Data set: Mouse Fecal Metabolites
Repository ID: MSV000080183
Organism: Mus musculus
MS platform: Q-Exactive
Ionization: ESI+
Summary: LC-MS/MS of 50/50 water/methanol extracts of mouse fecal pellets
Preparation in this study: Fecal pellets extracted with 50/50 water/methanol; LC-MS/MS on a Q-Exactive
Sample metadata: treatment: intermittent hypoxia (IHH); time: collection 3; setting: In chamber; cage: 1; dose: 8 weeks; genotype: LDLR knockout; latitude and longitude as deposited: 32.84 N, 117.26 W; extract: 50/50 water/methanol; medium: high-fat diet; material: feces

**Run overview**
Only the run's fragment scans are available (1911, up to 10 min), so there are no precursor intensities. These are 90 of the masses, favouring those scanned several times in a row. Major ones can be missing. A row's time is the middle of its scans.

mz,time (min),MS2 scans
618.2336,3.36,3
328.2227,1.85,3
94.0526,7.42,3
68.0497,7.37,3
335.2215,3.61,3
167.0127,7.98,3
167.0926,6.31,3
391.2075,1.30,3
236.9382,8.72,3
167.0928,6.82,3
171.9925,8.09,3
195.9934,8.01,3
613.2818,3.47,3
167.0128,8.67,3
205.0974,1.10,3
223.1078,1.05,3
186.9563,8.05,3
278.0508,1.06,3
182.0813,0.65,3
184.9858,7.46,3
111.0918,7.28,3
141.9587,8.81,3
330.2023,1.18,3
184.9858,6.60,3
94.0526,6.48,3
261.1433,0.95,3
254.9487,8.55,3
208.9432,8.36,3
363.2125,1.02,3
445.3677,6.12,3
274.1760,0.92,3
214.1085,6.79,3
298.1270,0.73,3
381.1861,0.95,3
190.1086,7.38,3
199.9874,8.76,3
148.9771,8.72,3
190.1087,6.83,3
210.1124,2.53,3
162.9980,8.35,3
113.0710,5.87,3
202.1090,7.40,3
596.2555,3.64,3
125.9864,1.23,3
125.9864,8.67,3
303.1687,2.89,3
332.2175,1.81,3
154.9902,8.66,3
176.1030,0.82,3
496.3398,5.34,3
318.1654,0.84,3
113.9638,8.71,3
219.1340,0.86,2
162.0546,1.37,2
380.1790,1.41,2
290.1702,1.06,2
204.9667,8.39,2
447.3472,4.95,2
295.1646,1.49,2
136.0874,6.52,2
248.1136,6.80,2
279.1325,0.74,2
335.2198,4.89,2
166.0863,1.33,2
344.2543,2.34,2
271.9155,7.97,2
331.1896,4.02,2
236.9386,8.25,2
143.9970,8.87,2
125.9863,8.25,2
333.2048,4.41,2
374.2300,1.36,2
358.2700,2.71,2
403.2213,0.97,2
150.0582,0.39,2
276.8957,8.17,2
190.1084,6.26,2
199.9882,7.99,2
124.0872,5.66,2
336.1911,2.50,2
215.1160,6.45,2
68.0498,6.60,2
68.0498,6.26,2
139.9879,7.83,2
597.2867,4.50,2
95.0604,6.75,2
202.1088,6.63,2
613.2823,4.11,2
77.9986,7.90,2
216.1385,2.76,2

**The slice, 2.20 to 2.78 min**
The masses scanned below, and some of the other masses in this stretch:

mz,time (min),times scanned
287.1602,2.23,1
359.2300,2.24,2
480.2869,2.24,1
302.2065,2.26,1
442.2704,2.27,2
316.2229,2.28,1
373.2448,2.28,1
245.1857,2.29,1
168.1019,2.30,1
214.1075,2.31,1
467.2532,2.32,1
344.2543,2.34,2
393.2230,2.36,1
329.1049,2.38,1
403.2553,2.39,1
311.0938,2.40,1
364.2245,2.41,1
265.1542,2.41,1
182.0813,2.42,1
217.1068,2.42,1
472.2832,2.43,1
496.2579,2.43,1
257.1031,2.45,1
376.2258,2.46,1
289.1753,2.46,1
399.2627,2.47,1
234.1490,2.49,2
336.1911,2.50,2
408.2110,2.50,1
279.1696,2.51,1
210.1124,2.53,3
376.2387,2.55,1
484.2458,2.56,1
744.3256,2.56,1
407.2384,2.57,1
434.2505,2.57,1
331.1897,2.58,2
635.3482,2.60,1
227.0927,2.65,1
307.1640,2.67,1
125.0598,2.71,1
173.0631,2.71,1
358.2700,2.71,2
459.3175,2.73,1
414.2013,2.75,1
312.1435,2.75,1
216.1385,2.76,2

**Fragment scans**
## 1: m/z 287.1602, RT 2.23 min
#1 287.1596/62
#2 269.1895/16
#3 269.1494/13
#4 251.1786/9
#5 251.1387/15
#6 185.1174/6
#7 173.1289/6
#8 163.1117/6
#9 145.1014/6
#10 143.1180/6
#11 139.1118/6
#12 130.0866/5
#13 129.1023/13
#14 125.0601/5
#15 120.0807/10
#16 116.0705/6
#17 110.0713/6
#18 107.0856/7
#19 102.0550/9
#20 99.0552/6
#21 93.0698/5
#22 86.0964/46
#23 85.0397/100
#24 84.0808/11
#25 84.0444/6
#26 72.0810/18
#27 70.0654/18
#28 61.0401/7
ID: Fragments: 251.1387 C13H19N2O3+, 129.1023 C6H13N2O+, 86.0964 C5H12N+, 85.0397 C3H5N2O+, 72.0810 C4H10N+, 70.0654 C4H8N+. Ion formula probably C13H23N2O5+.
Structure candidates for C13H22N2O5 [M+H]+, most likely first: O=C(O)CCCCCCCC(C(=O)O)C1CNC(=O)N1 (in silico) (0.12); not listed (0.88)

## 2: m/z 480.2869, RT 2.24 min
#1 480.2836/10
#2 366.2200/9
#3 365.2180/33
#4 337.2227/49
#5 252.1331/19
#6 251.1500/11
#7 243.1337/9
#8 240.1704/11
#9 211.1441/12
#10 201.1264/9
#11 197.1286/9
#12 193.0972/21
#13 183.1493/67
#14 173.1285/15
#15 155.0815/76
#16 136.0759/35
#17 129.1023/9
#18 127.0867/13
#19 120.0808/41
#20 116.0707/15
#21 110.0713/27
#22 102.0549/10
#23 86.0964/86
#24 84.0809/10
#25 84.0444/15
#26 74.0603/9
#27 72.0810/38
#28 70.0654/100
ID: By mass alone: 136.0759 C8H10NO+, 120.0808 C8H10N+, 86.0964 C5H12N+, 72.0810 C4H10N+, 70.0654 C4H8N+. Formula: undetermined. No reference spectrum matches.

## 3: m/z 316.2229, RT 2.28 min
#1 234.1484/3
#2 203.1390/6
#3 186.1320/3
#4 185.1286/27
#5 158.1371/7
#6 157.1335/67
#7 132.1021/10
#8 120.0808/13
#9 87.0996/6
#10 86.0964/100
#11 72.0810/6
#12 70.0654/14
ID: Ion C15H30N3O4+, likely [M+H]+ of C15H29N3O4; structure open.
Structure candidates for C15H29N3O4 [M+H]+, most likely first: Ala-Ile-Ile, CCC(C)C(NC(=O)C(NC(=O)C(C)N)C(C)CC)C(=O)O (0.08); Ala-Ile-Leu, CCC(C)C(NC(=O)C(C)N)C(=O)NC(CC(C)C)C(=O)O (0.06); Ala-Leu-Ile, CCC(C)C(NC(=O)C(CC(C)C)NC(=O)C(C)N)C(=O)O (0.05); Ala-Leu-Leu, CC(C)CC(NC(=O)C(CC(C)C)NC(=O)C(C)N)C(=O)O (0.03); not listed (0.78)

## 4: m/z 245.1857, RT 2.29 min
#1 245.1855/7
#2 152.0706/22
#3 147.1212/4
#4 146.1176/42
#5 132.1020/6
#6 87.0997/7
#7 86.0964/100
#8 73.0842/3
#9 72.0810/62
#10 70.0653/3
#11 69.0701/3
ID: Ion C12H25N2O3+, likely [M+H]+ of C12H24N2O3; structure open.

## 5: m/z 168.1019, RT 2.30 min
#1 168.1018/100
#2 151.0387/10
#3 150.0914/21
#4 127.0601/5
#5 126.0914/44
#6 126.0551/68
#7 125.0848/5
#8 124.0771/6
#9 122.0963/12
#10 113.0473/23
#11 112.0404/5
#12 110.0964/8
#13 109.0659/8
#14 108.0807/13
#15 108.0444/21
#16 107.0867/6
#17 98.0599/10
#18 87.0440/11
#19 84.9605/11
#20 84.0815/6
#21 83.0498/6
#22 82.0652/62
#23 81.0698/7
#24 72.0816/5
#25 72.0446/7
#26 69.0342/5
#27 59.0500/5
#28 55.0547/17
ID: The ion is C9H14NO2+.

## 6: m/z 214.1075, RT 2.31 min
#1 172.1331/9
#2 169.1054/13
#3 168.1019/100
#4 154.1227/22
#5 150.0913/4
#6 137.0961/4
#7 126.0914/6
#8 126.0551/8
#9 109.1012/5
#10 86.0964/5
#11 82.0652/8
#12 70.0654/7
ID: Peaks explained: 168.1019 C9H14NO2+, 126.0551 C6H8NO2+, 82.0652 C5H8N+. Ion C10H16NO4+, likely [M+H]+ of C10H15NO4; structure open.
Structure candidates for C10H15NO4 [M+H]+, most likely first: kainic acid, C=C(C)C1CNC(C(=O)O)C1CC(=O)O (0.07); 2-(2,5-dihydroxypyrrol-1-yl)-4-methylpentanoic acid, CC(C)CC(C(=O)O)n1c(O)ccc1O (0.07); CC1(C)OC(=O)CC2C(C(=O)O)NCC21 (0.05); 4-methyl-2-(prop-2-ynoxycarbonylamino)pentanoic acid, C#CCOC(=O)NC(CC(C)C)C(=O)O (0.03); not listed (0.78)

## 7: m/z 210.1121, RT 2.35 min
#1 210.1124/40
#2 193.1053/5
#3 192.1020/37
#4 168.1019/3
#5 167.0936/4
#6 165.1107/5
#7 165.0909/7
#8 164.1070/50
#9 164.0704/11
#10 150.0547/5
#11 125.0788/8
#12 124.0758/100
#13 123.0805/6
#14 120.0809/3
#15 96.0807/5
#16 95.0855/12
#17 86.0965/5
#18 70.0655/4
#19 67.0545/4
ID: Ion C11H16NO3+, likely [M+H]+ of C11H15NO3; structure open.

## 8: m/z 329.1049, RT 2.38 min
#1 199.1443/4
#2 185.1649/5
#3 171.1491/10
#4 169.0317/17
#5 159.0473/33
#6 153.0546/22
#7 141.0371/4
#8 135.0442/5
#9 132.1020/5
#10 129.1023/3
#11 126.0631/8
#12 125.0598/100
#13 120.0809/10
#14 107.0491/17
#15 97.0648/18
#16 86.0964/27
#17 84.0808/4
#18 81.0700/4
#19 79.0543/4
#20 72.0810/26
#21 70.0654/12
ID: By mass alone: 120.0809 C8H10N+, 86.0964 C5H12N+, 72.0810 C4H10N+, 70.0654 C4H8N+. Formula: undetermined. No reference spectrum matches.

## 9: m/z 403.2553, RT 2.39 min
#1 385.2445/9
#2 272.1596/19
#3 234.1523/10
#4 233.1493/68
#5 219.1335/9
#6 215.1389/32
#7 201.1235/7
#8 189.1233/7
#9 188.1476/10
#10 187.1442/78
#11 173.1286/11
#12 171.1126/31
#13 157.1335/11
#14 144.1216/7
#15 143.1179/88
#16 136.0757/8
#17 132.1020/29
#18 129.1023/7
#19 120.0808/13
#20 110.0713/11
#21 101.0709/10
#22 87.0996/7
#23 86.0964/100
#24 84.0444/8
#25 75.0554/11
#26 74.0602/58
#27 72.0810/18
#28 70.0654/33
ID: Ion C18H35N4O6+, likely [M+H]+ of C18H34N4O6; structure open.

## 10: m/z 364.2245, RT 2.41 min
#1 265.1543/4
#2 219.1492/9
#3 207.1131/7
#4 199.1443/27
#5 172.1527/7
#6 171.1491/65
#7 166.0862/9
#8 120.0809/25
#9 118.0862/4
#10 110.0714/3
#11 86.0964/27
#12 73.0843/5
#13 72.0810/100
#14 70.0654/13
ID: Ion C19H30N3O4+, likely [M+H]+ of C19H29N3O4; structure open.
Structure candidates for C19H29N3O4 [M+H]+, most likely first: Val-Val-Phe, CC(C)C(N)C(=O)NC(C(=O)NC(Cc1ccccc1)C(=O)O)C(C)C (0.10); not listed (0.90)

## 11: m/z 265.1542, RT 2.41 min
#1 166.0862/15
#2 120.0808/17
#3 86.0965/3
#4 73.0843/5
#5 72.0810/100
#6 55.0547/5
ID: Marker ions: 120.0808 phenylalanine immonium, 72.0810 valine immonium. [M+H]+ of Valylphenylalanine (C14H20N2O3); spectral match. OC(=O)C(Cc1ccccc1)NC(=O)C(N)C(C)C No standard was run, so an isomer is possible.

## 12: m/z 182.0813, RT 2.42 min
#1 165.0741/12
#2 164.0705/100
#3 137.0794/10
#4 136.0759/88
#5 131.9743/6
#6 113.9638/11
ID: The ion is C9H12NO3+.

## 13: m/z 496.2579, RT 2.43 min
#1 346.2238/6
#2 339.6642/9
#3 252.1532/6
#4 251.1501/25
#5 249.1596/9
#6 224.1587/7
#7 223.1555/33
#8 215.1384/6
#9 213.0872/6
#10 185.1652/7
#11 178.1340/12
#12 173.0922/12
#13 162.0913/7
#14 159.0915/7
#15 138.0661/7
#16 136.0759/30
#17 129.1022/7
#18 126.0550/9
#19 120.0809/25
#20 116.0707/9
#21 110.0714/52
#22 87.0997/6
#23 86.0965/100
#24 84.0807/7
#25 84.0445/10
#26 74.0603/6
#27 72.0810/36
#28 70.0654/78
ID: By mass alone: 136.0759 C8H10NO+, 120.0809 C8H10N+, 86.0965 C5H12N+, 72.0810 C4H10N+, 70.0654 C4H8N+. Formula: undetermined. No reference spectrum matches.

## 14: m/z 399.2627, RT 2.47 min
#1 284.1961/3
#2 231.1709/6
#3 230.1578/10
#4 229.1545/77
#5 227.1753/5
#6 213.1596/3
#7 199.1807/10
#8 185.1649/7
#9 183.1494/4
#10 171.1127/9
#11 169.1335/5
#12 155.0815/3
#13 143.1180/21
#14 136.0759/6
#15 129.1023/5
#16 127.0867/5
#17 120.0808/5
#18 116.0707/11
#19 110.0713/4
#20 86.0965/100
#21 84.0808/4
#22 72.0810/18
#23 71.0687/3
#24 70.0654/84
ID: Ion C19H35N4O5+, likely [M+H]+ of C19H34N4O5; structure open.
Structure candidates for C19H34N4O5 [M+H]+, most likely first: CCC(C)C(NC(=O)CN)C(=O)NC(C(=O)N1CCCC1C(=O)O)C(C)CC (in silico) (0.07); CCC(C)C(NC(=O)CN)C(=O)NC(CC(C)C)C(=O)N1CCCC1C(=O)O (in silico) (0.06); not listed (0.87)

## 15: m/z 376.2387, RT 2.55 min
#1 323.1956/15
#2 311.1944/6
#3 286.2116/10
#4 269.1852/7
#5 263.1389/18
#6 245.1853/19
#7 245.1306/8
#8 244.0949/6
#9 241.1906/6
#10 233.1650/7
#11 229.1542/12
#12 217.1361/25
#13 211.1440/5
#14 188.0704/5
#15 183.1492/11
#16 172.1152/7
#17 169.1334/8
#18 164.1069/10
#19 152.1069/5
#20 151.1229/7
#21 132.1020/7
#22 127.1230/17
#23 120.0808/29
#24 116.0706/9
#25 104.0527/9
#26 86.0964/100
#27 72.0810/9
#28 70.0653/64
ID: By mass alone: 127.1230 C7H15N2+, 120.0808 C8H10N+, 116.0706 C5H10NO2+, 86.0964 C5H12N+, 70.0653 C4H8N+. Formula: undetermined. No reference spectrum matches.

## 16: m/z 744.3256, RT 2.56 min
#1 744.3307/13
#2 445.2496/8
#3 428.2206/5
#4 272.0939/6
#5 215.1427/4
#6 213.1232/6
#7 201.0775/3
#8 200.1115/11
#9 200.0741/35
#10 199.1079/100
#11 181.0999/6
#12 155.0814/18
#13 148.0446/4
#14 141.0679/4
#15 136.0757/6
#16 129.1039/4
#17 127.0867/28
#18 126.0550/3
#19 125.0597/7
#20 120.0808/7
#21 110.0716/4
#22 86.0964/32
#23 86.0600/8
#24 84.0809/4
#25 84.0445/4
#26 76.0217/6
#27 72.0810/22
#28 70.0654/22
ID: By mass alone: 120.0808 C8H10N+, 86.0964 C5H12N+, 86.0600 C4H8NO+, 72.0810 C4H10N+, 70.0654 C4H8N+. Formula: undetermined. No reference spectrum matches.

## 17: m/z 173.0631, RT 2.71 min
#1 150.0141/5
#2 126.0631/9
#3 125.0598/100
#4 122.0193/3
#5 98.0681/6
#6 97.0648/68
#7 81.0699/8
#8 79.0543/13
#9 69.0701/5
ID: Losses from the precursor: CH4S to 125.0598. Ion C8H13O2S+, likely [M+H]+ of C8H12O2S; structure open.
Structure candidates for C8H12O2S [M+H]+, most likely first: Phomanone A, CSC1CC(=O)C(CO)=C1C (0.10); S-methyl 5-methyl-4-oxohex-5-enethioate, C=C(C)C(=O)CCC(=O)SC (0.04); S-methyl (E)-5-methyl-4-oxohex-2-enethioate, CSC(=O)C=CC(=O)C(C)C (0.03); not listed (0.83)

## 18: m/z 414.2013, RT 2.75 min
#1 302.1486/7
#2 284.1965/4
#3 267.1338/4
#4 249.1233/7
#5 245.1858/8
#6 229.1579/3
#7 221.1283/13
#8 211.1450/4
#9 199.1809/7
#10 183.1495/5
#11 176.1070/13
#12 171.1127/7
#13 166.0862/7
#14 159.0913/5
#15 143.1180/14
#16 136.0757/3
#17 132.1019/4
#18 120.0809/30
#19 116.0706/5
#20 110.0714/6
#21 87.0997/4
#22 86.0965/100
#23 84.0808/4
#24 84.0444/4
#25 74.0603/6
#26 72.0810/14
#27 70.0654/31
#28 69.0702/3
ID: Fragment formulas: 120.0809 C8H10N+, 86.0965 C5H12N+, 72.0810 C4H10N+, 70.0654 C4H8N+. Tentatively Phe-Thr-Phe, CC(O)C(NC(=O)C(N)Cc1ccccc1)C(=O)NC(Cc1ccccc1)C(=O)O or a related isomer (C22H27N3O5, [M+H]+).
Structure candidates for C22H27N3O5 [M+H]+, most likely first: Phe-Thr-Phe, CC(O)C(NC(=O)C(N)Cc1ccccc1)C(=O)NC(Cc1ccccc1)C(=O)O (0.11); Thr-Phe-Phe, CC(O)C(N)C(=O)NC(Cc1ccccc1)C(=O)NC(Cc1ccccc1)C(=O)O (0.03); not listed (0.86)

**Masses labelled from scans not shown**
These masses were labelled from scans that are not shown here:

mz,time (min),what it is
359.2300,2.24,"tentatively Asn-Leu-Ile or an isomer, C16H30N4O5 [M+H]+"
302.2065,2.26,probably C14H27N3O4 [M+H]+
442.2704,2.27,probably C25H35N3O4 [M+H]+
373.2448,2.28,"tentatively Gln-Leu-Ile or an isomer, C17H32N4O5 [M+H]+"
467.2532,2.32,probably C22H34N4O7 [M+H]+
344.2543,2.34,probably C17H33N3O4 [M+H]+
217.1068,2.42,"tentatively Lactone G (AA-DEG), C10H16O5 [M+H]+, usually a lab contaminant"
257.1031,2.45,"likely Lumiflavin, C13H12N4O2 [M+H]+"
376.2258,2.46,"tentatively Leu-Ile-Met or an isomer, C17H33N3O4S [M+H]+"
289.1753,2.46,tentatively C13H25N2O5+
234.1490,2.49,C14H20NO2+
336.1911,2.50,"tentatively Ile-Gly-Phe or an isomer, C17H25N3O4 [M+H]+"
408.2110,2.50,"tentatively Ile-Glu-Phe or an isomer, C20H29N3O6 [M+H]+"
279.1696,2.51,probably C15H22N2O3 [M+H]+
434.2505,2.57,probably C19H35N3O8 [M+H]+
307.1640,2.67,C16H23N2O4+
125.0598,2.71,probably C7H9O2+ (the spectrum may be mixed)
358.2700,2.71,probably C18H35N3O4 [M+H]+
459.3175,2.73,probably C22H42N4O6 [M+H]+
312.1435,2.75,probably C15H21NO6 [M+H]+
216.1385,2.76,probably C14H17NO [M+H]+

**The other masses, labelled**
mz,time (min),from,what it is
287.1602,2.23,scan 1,tentatively C13H23N2O5+
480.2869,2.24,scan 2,no label
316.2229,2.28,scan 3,probably C15H29N3O4 [M+H]+
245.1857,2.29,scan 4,probably C12H24N2O3 [M+H]+
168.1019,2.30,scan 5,C9H14NO2+
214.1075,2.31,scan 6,probably C10H15NO4 [M+H]+
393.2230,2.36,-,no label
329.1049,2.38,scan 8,no label
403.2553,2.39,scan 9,probably C18H34N4O6 [M+H]+
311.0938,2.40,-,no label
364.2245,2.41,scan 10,probably C19H29N3O4 [M+H]+
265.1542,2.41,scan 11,"putatively Valylphenylalanine, C14H20N2O3 [M+H]+"
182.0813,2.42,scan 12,C9H12NO3+
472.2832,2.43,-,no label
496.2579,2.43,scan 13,no label
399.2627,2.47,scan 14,probably C19H34N4O5 [M+H]+
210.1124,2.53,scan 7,probably C11H15NO3 [M+H]+
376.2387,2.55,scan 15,no label
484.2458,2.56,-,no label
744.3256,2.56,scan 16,no label
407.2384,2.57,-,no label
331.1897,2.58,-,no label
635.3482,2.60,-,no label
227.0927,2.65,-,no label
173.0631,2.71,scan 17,probably C8H12O2S [M+H]+
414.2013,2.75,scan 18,"tentatively Phe-Thr-Phe or an isomer, C22H27N3O5 [M+H]+"